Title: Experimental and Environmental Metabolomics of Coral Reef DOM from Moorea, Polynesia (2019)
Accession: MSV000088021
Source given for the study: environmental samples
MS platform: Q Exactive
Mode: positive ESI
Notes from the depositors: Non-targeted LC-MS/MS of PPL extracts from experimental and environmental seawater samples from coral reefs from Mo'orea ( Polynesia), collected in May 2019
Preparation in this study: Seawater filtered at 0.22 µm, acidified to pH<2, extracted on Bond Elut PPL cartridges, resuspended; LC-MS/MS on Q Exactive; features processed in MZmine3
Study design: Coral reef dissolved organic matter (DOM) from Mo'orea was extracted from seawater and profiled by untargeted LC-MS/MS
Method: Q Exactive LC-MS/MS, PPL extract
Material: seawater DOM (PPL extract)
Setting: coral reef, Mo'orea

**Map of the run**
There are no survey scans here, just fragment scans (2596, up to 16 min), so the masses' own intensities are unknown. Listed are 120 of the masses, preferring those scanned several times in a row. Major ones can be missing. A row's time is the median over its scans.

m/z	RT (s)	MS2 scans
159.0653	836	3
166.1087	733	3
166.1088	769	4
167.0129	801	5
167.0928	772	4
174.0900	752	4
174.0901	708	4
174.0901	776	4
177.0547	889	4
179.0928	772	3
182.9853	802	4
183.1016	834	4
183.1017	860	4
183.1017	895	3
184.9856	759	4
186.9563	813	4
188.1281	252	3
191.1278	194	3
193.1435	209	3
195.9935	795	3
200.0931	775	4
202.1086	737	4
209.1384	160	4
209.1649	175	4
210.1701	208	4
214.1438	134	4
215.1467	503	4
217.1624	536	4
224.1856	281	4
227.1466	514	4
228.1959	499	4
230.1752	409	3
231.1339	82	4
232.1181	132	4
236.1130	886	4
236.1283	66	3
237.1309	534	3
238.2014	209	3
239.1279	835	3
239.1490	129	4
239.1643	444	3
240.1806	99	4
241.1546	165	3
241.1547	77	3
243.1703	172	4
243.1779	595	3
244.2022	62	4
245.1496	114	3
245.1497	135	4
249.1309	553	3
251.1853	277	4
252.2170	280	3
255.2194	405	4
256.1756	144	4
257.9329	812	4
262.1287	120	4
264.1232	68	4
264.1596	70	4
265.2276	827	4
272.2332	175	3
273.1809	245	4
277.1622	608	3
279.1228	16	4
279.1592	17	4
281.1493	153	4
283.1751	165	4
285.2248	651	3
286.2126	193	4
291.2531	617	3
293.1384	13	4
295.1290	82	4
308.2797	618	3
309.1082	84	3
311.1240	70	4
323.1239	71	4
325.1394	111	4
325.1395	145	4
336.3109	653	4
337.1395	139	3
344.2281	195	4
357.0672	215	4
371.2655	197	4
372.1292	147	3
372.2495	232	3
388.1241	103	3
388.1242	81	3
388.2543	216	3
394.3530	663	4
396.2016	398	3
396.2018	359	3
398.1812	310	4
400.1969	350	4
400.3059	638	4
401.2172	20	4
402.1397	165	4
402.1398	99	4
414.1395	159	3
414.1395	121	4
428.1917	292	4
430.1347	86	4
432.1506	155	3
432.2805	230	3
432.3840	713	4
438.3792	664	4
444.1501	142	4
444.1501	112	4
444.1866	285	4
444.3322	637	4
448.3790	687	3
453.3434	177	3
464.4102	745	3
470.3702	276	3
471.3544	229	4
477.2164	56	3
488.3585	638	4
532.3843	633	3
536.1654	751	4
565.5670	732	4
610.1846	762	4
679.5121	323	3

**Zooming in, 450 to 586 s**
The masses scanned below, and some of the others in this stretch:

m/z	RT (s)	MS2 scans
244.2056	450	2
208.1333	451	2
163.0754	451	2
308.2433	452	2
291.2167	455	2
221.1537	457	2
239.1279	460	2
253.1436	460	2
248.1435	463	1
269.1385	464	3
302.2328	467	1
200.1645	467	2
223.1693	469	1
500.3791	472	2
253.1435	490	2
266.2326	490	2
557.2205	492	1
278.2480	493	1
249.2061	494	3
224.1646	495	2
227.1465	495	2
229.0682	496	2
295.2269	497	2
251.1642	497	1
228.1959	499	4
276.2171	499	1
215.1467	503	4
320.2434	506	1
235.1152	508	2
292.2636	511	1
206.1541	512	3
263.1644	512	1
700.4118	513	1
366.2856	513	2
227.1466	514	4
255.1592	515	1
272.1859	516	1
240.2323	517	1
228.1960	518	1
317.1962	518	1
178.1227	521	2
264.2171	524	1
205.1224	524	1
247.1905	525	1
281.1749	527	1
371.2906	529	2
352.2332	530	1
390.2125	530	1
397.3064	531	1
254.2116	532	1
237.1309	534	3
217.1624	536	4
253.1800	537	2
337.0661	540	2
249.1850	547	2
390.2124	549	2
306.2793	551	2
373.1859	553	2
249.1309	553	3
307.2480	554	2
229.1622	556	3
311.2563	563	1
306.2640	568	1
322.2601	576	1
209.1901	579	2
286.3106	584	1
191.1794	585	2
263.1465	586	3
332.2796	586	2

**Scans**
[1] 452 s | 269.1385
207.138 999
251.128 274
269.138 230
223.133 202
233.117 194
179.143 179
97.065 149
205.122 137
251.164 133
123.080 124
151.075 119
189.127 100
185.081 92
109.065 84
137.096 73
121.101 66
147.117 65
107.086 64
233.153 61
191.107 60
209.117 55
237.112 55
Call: The ion is C14H21O5+.
Peak formulas, by exact mass: 97.065 C6H9O+ | 107.086 C8H11+ | 109.065 C7H9O+ | 121.101 C9H13+ | 123.080 C8H11O+ | 137.096 C9H13O+ | 147.117 C11H15+ | 151.075 C9H11O2+ | 179.143 C12H19O+ | 185.081 C9H13O4+ | 189.127 C13H17O+ | 191.107 C12H15O2+ | 205.122 C13H17O2+ | 207.138 C13H19O2+ | 209.117 C12H17O3+ | 223.133 C13H19O3+ | 233.117 C14H17O3+ | 237.112 C13H17O4+ | 251.128 C14H19O4+ | 269.138 C14H21O5+ precursor

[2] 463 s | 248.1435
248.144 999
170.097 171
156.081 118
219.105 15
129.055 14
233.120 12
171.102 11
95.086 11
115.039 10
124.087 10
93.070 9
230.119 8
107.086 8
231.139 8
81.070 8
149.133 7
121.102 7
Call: Ion C18H18N+, likely [M+H]+ of C18H17N; structure open.
Peak formulas, by exact mass: 81.070 C6H9+ | 93.070 C7H9+ | 95.086 C7H11+ | 107.086 C8H11+ | 121.102 C9H13+ | 156.081 C11H10N+ | 170.097 C12H12N+ | 248.144 C18H18N+ precursor

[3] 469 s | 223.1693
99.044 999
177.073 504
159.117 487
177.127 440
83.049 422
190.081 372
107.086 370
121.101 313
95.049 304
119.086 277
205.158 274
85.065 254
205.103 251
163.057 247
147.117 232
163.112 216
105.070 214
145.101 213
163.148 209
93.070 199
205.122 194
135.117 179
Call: Ion C14H23O2+, likely [M+H]+ of C14H22O2; structure open.
Peak formulas, by exact mass: 83.049 C5H7O+ | 85.065 C5H9O+ | 93.070 C7H9+ | 95.049 C6H7O+ | 99.044 C5H7O2+ | 105.070 C8H9+ | 107.086 C8H11+ | 119.086 C9H11+ | 121.101 C9H13+ | 135.117 C10H15+ | 145.101 C11H13+ | 147.117 C11H15+ | 159.117 C12H15+ | 163.112 C11H15O+ | 163.148 C12H19+ | 177.127 C12H17O+ | 205.158 C14H21O+

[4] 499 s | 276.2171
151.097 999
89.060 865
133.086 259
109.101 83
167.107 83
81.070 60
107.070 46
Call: Tentative composition C14H30NO4+.
Ranked candidates for C14H26O4 [M+NH4]+: 2-[2-(2-octa-2,7-dienoxyethoxy)ethoxy]ethanol, C=CCCCC=CCOCCOCCOCCO, p=0.17 | something else, p=0.83
Peak formulas, by exact mass: 81.070 C6H9+ | 107.070 C4H11O3+ | 109.101 C8H13+ | 151.097 C6H15O4+

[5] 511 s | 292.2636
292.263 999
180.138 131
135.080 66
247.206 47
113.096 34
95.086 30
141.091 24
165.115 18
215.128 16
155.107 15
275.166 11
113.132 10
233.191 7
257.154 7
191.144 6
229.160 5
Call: Ion C19H34NO+, likely [M+H]+ of C19H33NO; structure open.
Peak formulas, by exact mass: 95.086 C7H11+ | 113.096 C7H13O+ | 113.132 C8H17+ | 135.080 C9H11O+ | 165.115 C10H15NO+• | 180.138 C11H18NO+ | 191.144 C13H19O+ | 233.191 C16H25O+ | 247.206 C17H27O+ | 292.263 C19H34NO+ precursor

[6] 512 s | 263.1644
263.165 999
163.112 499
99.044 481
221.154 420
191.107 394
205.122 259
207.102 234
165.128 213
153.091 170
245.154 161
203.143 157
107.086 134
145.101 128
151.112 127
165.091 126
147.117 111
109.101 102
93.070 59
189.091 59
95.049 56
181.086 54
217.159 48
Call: The ion is C16H23O3+.
Peak formulas, by exact mass: 93.070 C7H9+ | 95.049 C6H7O+ | 99.044 C5H7O2+ | 107.086 C8H11+ | 109.101 C8H13+ | 145.101 C11H13+ | 147.117 C11H15+ | 151.112 C10H15O+ | 153.091 C9H13O2+ | 163.112 C11H15O+ | 165.091 C10H13O2+ | 165.128 C11H17O+ | 181.086 C10H13O3+ | 189.091 C12H13O2+ | 191.107 C12H15O2+ | 203.143 C14H19O+ | 205.122 C13H17O2+ | 207.102 C12H15O3+ | 217.159 C15H21O+ | 221.154 C14H21O2+ | 245.154 C16H21O2+ | 263.165 C16H23O3+ precursor

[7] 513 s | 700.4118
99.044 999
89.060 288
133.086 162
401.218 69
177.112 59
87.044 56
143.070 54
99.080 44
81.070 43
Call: Ion C32H62NO15+, likely [M+NH4]+ of C32H58O15; structure open. Likely class: Carboxylic acids and derivatives.
Peak formulas, by exact mass: 81.070 C6H9+ | 87.044 C4H7O2+ | 89.060 C4H9O2+ | 99.044 C5H7O2+ | 99.080 C6H11O+ | 133.086 C6H13O3+ | 143.070 C7H11O3+ | 177.112 C8H17O4+

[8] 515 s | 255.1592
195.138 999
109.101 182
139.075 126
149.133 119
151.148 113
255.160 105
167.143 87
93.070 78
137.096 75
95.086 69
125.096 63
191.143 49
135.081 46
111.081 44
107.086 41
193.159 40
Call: The ion is C14H23O4+.
Peak formulas, by exact mass: 93.070 C7H9+ | 95.086 C7H11+ | 107.086 C8H11+ | 109.101 C8H13+ | 111.081 C7H11O+ | 125.096 C8H13O+ | 135.081 C9H11O+ | 137.096 C9H13O+ | 139.075 C8H11O2+ | 149.133 C11H17+ | 151.148 C11H19+ | 167.143 C11H19O+ | 191.143 C13H19O+ | 193.159 C13H21O+ | 195.138 C12H19O2+ | 255.160 C14H23O4+ precursor

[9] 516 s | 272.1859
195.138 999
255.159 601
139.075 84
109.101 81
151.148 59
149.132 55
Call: The ion is C14H26NO4+.
Peak formulas, by exact mass: 109.101 C8H13+ | 139.075 C8H11O2+ | 149.132 C11H17+ | 151.148 C11H19+ | 195.138 C12H19O2+ | 255.159 C14H23O4+

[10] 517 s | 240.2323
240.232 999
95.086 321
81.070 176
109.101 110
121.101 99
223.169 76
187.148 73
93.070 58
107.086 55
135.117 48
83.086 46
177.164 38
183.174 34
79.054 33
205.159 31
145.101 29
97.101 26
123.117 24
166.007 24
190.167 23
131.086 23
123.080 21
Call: The ion is C15H30NO+.
Peak formulas, by exact mass: 79.054 C6H7+ | 81.070 C6H9+ | 83.086 C6H11+ | 93.070 C7H9+ | 95.086 C7H11+ | 97.101 C7H13+ | 107.086 C8H11+ | 109.101 C8H13+ | 121.101 C9H13+ | 123.080 C8H11O+ | 123.117 C9H15+ | 177.164 C13H21+ | 183.174 C12H23O+ | 240.232 C15H30NO+ precursor

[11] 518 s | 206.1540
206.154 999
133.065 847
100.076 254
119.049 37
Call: Ion C13H20NO+, likely [M+H]+ of C13H19NO; structure open.
Peak formulas, by exact mass: 100.076 C5H10NO+ | 119.049 C8H7O+ | 133.065 C9H9O+ | 206.154 C13H20NO+ precursor

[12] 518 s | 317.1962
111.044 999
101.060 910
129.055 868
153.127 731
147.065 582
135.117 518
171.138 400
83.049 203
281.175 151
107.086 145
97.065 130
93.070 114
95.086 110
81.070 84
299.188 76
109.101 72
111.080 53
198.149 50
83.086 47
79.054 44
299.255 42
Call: Ion C16H29O6+, likely [M+H]+ of C16H28O6; structure open.
Peak formulas, by exact mass: 79.054 C6H7+ | 81.070 C6H9+ | 83.049 C5H7O+ | 83.086 C6H11+ | 93.070 C7H9+ | 95.086 C7H11+ | 97.065 C6H9O+ | 101.060 C5H9O2+ | 107.086 C8H11+ | 109.101 C8H13+ | 111.044 C6H7O2+ | 111.080 C7H11O+ | 129.055 C6H9O3+ | 135.117 C10H15+ | 147.065 C6H11O4+ | 153.127 C10H17O+ | 171.138 C10H19O2+ | 281.175 C16H25O4+

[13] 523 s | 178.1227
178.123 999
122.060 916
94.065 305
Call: Ion C11H16NO+, likely [M+H]+ of C11H15NO; structure open. Likely class: Benzene and substituted derivatives.
Peak formulas, by exact mass: 94.065 C6H8N+ | 122.060 C7H8NO+ | 178.123 C11H16NO+ precursor

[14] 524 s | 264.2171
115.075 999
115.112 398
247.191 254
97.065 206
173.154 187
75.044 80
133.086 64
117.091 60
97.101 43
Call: Ion C13H30NO4+, likely [M+NH4]+ of C13H26O4; structure open.
Peak formulas, by exact mass: 75.044 C3H7O2+ | 97.065 C6H9O+ | 97.101 C7H13+ | 115.075 C6H11O2+ | 115.112 C7H15O+ | 117.091 C6H13O2+ | 133.086 C6H13O3+ | 173.154 C10H21O2+ | 247.191 C13H27O4+

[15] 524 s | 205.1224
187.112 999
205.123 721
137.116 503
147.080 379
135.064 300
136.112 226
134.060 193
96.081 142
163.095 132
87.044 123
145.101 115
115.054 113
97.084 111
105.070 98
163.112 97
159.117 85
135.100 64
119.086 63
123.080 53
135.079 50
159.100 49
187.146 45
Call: The ion is C13H17O2+.
Peak formulas, by exact mass: 87.044 C4H7O2+ | 105.070 C8H9+ | 115.054 C9H7+ | 119.086 C9H11+ | 123.080 C8H11O+ | 145.101 C11H13+ | 147.080 C10H11O+ | 159.117 C12H15+ | 163.112 C11H15O+ | 187.112 C13H15O+ | 205.123 C13H17O2+ precursor

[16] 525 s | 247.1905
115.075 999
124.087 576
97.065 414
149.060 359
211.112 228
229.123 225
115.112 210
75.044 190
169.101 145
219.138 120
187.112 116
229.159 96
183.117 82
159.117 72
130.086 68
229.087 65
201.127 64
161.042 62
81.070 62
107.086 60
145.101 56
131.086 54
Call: Elutes with scan 14, and together they fit one molecule, C13H26O4, as [M+NH4]+ there and [M+H]+ here. So this ion is probably C13H27O4+.
Peak formulas, by exact mass: 75.044 C3H7O2+ | 81.070 C6H9+ | 97.065 C6H9O+ | 107.086 C8H11+ | 115.075 C6H11O2+ | 115.112 C7H15O+ | 131.086 C10H11+ | 145.101 C11H13+ | 159.117 C12H15+

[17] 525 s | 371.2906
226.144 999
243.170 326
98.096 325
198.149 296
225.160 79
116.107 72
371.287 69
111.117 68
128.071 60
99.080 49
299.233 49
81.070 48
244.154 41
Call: The ion is C20H39N2O4+.
Peak formulas, by exact mass: 81.070 C6H9+ | 98.096 C6H12N+ | 99.080 C6H11O+ | 111.117 C8H15+ | 116.107 C6H14NO+ | 128.071 C6H10NO2+ | 198.149 C11H20NO2+ | 225.160 C12H21N2O2+ | 226.144 C12H20NO3+ | 243.170 C12H23N2O3+ | 244.154 C12H22NO4+ | 299.233 C16H31N2O3+ | 371.287 C20H39N2O4+ precursor

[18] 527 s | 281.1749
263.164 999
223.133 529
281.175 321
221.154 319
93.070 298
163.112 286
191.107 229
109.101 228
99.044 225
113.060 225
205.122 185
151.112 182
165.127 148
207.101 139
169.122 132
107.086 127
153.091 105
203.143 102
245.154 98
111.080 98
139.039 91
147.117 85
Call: Ion C16H25O4+, likely [M+H]+ of C16H24O4; structure open.
Peak formulas, by exact mass: 93.070 C7H9+ | 99.044 C5H7O2+ | 107.086 C8H11+ | 109.101 C8H13+ | 111.080 C7H11O+ | 113.060 C6H9O2+ | 139.039 C7H7O3+ | 147.117 C11H15+ | 151.112 C10H15O+ | 153.091 C9H13O2+ | 163.112 C11H15O+ | 165.127 C11H17O+ | 169.122 C10H17O2+ | 191.107 C12H15O2+ | 203.143 C14H19O+ | 205.122 C13H17O2+ | 207.101 C12H15O3+ | 221.154 C14H21O2+ | 223.133 C13H19O3+ | 245.154 C16H21O2+ | 263.164 C16H23O3+ | 281.175 C16H25O4+ precursor

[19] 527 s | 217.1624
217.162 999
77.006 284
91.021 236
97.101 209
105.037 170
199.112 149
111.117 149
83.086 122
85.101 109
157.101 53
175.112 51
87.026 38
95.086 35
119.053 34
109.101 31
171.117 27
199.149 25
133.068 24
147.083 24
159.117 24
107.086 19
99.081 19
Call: Ion C12H25OS+, likely [M+H]+ of C12H24OS; structure open.
Peak formulas, by exact mass: 77.006 C2H5OS+ | 83.086 C6H11+ | 85.101 C6H13+ | 87.026 C4H7S+ | 91.021 C3H7OS+ | 95.086 C7H11+ | 97.101 C7H13+ | 99.081 C6H11O+ | 105.037 C4H9OS+ | 107.086 C8H11+ | 109.101 C8H13+ | 111.117 C8H15+ | 119.053 C5H11OS+ | 133.068 C6H13OS+ | 217.162 C12H25OS+ precursor

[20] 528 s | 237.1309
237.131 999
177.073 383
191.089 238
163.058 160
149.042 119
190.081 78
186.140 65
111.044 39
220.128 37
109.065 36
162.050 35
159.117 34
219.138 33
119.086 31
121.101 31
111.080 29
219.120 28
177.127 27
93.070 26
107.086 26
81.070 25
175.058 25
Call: The ion is C14H21OS+.
Peak formulas, by exact mass: 81.070 C6H9+ | 93.070 C7H9+ | 107.086 C8H11+ | 109.065 C7H9O+ | 111.080 C7H11O+ | 119.086 C9H11+ | 121.101 C9H13+ | 149.042 C9H9S+ | 159.117 C12H15+ | 163.058 C10H11S+ | 175.058 C11H11S+ | 177.073 C11H13S+ | 177.127 C12H17O+ | 186.140 C14H18+• | 190.081 C12H14S+• | 191.089 C12H15S+ | 219.120 C14H19S+ | 237.131 C14H21OS+ precursor

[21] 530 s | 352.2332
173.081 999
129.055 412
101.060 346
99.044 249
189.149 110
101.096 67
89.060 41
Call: Ion C16H34NO7+, likely [M+NH4]+ of C16H30O7; structure open.
Ranked candidates for C16H30O7 [M+NH4]+: CCCCOCCOCCOCCOC(=O)CCCC(=O)OC (in silico), p=0.18 | something else, p=0.82
Peak formulas, by exact mass: 89.060 C4H9O2+ | 99.044 C5H7O2+ | 101.060 C5H9O2+ | 101.096 C6H13O+ | 129.055 C6H9O3+ | 173.081 C8H13O4+ | 189.149 C10H21O3+

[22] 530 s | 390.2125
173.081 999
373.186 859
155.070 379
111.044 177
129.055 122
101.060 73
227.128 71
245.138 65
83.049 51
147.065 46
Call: Ion C18H32NO8+, likely [M+NH4]+ of C18H28O8; structure open.
Ranked candidates for C18H28O8 [M+NH4]+: O=C1CCCCC(=O)OCCOC(=O)CCCCC(=O)OCCCCO1 (in silico), p=0.11 | something else, p=0.89
Peak formulas, by exact mass: 83.049 C5H7O+ | 101.060 C5H9O2+ | 111.044 C6H7O2+ | 129.055 C6H9O3+ | 147.065 C6H11O4+ | 155.070 C8H11O3+ | 173.081 C8H13O4+ | 227.128 C12H19O4+ | 245.138 C12H21O5+ | 373.186 C18H29O8+

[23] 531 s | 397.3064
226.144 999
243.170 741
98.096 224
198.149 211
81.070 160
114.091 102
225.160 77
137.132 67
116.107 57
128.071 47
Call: Ion C22H41N2O4+, likely [M+H]+ of C22H40N2O4; structure open.
Peak formulas, by exact mass: 81.070 C6H9+ | 98.096 C6H12N+ | 114.091 C6H12NO+ | 116.107 C6H14NO+ | 128.071 C6H10NO2+ | 137.132 C10H17+ | 198.149 C11H20NO2+ | 225.160 C12H21N2O2+ | 226.144 C12H20NO3+ | 243.170 C12H23N2O3+

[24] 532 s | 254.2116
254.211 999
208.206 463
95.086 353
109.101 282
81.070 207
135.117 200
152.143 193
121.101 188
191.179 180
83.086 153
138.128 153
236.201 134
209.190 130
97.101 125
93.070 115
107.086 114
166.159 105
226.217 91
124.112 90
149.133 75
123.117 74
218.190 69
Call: The ion is C15H28NO2+.
Peak formulas, by exact mass: 81.070 C6H9+ | 83.086 C6H11+ | 93.070 C7H9+ | 95.086 C7H11+ | 97.101 C7H13+ | 107.086 C8H11+ | 109.101 C8H13+ | 121.101 C9H13+ | 123.117 C9H15+ | 124.112 C8H14N+ | 135.117 C10H15+ | 138.128 C9H16N+ | 149.133 C11H17+ | 152.143 C10H18N+ | 166.159 C11H20N+ | 191.179 C14H23+ | 208.206 C14H26N+ | 209.190 C14H25O+ | 218.190 C15H24N+ | 226.217 C14H28NO+ | 236.201 C15H26NO+ | 254.211 C15H28NO2+ precursor

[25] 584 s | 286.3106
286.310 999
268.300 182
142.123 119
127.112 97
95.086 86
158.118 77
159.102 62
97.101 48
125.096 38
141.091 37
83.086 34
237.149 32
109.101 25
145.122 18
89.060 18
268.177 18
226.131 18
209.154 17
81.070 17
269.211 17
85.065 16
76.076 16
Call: Ion C18H40NO+, likely [M+H]+ of C18H39NO; structure open.
Peak formulas, by exact mass: 76.076 C3H10NO+ | 81.070 C6H9+ | 83.086 C6H11+ | 85.065 C5H9O+ | 95.086 C7H11+ | 97.101 C7H13+ | 109.101 C8H13+ | 127.112 C8H15O+ | 268.300 C18H38N+ | 286.310 C18H40NO+ precursor

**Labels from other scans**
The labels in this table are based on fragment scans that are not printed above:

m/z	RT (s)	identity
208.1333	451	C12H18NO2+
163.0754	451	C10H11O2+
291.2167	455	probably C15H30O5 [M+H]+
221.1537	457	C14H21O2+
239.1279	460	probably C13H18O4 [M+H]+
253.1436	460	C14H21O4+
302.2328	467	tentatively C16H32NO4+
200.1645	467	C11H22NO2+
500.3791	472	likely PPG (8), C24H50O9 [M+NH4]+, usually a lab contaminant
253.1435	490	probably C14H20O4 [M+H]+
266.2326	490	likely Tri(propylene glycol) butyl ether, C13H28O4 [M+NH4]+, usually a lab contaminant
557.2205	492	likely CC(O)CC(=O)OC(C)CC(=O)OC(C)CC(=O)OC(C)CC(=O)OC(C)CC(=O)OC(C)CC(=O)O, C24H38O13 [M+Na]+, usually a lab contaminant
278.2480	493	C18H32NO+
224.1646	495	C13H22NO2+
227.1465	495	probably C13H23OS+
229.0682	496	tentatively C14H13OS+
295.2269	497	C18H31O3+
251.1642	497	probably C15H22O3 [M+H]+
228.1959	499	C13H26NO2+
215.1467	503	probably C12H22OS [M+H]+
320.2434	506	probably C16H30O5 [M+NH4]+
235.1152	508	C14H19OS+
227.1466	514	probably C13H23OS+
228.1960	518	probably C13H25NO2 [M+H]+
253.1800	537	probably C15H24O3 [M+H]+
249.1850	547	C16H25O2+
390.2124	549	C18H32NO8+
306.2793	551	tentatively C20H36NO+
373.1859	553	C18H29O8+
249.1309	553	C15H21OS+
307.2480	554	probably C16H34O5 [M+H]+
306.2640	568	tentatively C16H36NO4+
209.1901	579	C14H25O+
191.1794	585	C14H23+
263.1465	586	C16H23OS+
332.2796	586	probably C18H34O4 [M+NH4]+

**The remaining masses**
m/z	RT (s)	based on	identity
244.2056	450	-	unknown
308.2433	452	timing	probably [M+NH4]+ of the molecule that gives 291.2167 (C15H30O5)
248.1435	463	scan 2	probably C18H17N [M+H]+
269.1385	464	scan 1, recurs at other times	C14H21O5+ (perhaps background, or a peak's tail)
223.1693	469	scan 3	probably C14H22O2 [M+H]+
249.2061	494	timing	probably [M+H]+ of the molecule that gives 266.2326 (likely Tri(propylene glycol) butyl ether), usually a lab contaminant
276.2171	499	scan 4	tentatively C14H30NO4+
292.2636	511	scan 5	probably C19H33NO [M+H]+
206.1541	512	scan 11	probably C13H19NO [M+H]+
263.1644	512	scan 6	C16H23O3+
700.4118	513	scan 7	probably C32H58O15 [M+NH4]+
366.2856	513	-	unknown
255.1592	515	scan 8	C14H23O4+
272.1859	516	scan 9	C14H26NO4+
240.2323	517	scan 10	C15H30NO+
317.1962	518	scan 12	probably C16H28O6 [M+H]+
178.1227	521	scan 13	probably C11H15NO [M+H]+
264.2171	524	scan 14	probably C13H26O4 [M+NH4]+
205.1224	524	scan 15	C13H17O2+
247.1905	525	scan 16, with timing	probably [M+H]+ of the molecule that gives 264.2171 (C13H26O4)
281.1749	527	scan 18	probably C16H24O4 [M+H]+
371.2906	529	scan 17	C20H39N2O4+
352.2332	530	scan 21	probably C16H30O7 [M+NH4]+
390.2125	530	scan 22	probably C18H28O8 [M+NH4]+
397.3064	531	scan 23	probably C22H40N2O4 [M+H]+
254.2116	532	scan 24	C15H28NO2+
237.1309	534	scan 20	C14H21OS+
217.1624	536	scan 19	probably C12H24OS [M+H]+
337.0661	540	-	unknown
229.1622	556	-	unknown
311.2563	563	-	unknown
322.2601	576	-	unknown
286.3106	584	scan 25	probably C18H39NO [M+H]+

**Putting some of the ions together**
- At 455 s, 2 masses probably come from one molecule, C15H30O5: 291.2167 [M+H]+ and 308.2433 [M+NH4]+.
- At 490 s, 2 masses probably come from one molecule, likely Tri(propylene glycol) butyl ether (C13H28O4), usually a lab contaminant: 266.2326 [M+NH4]+ and 249.2061 [M+H]+.
- At 524 s, 2 masses probably come from one molecule, C13H26O4: 264.2171 [M+NH4]+ and 247.1905 [M+H]+.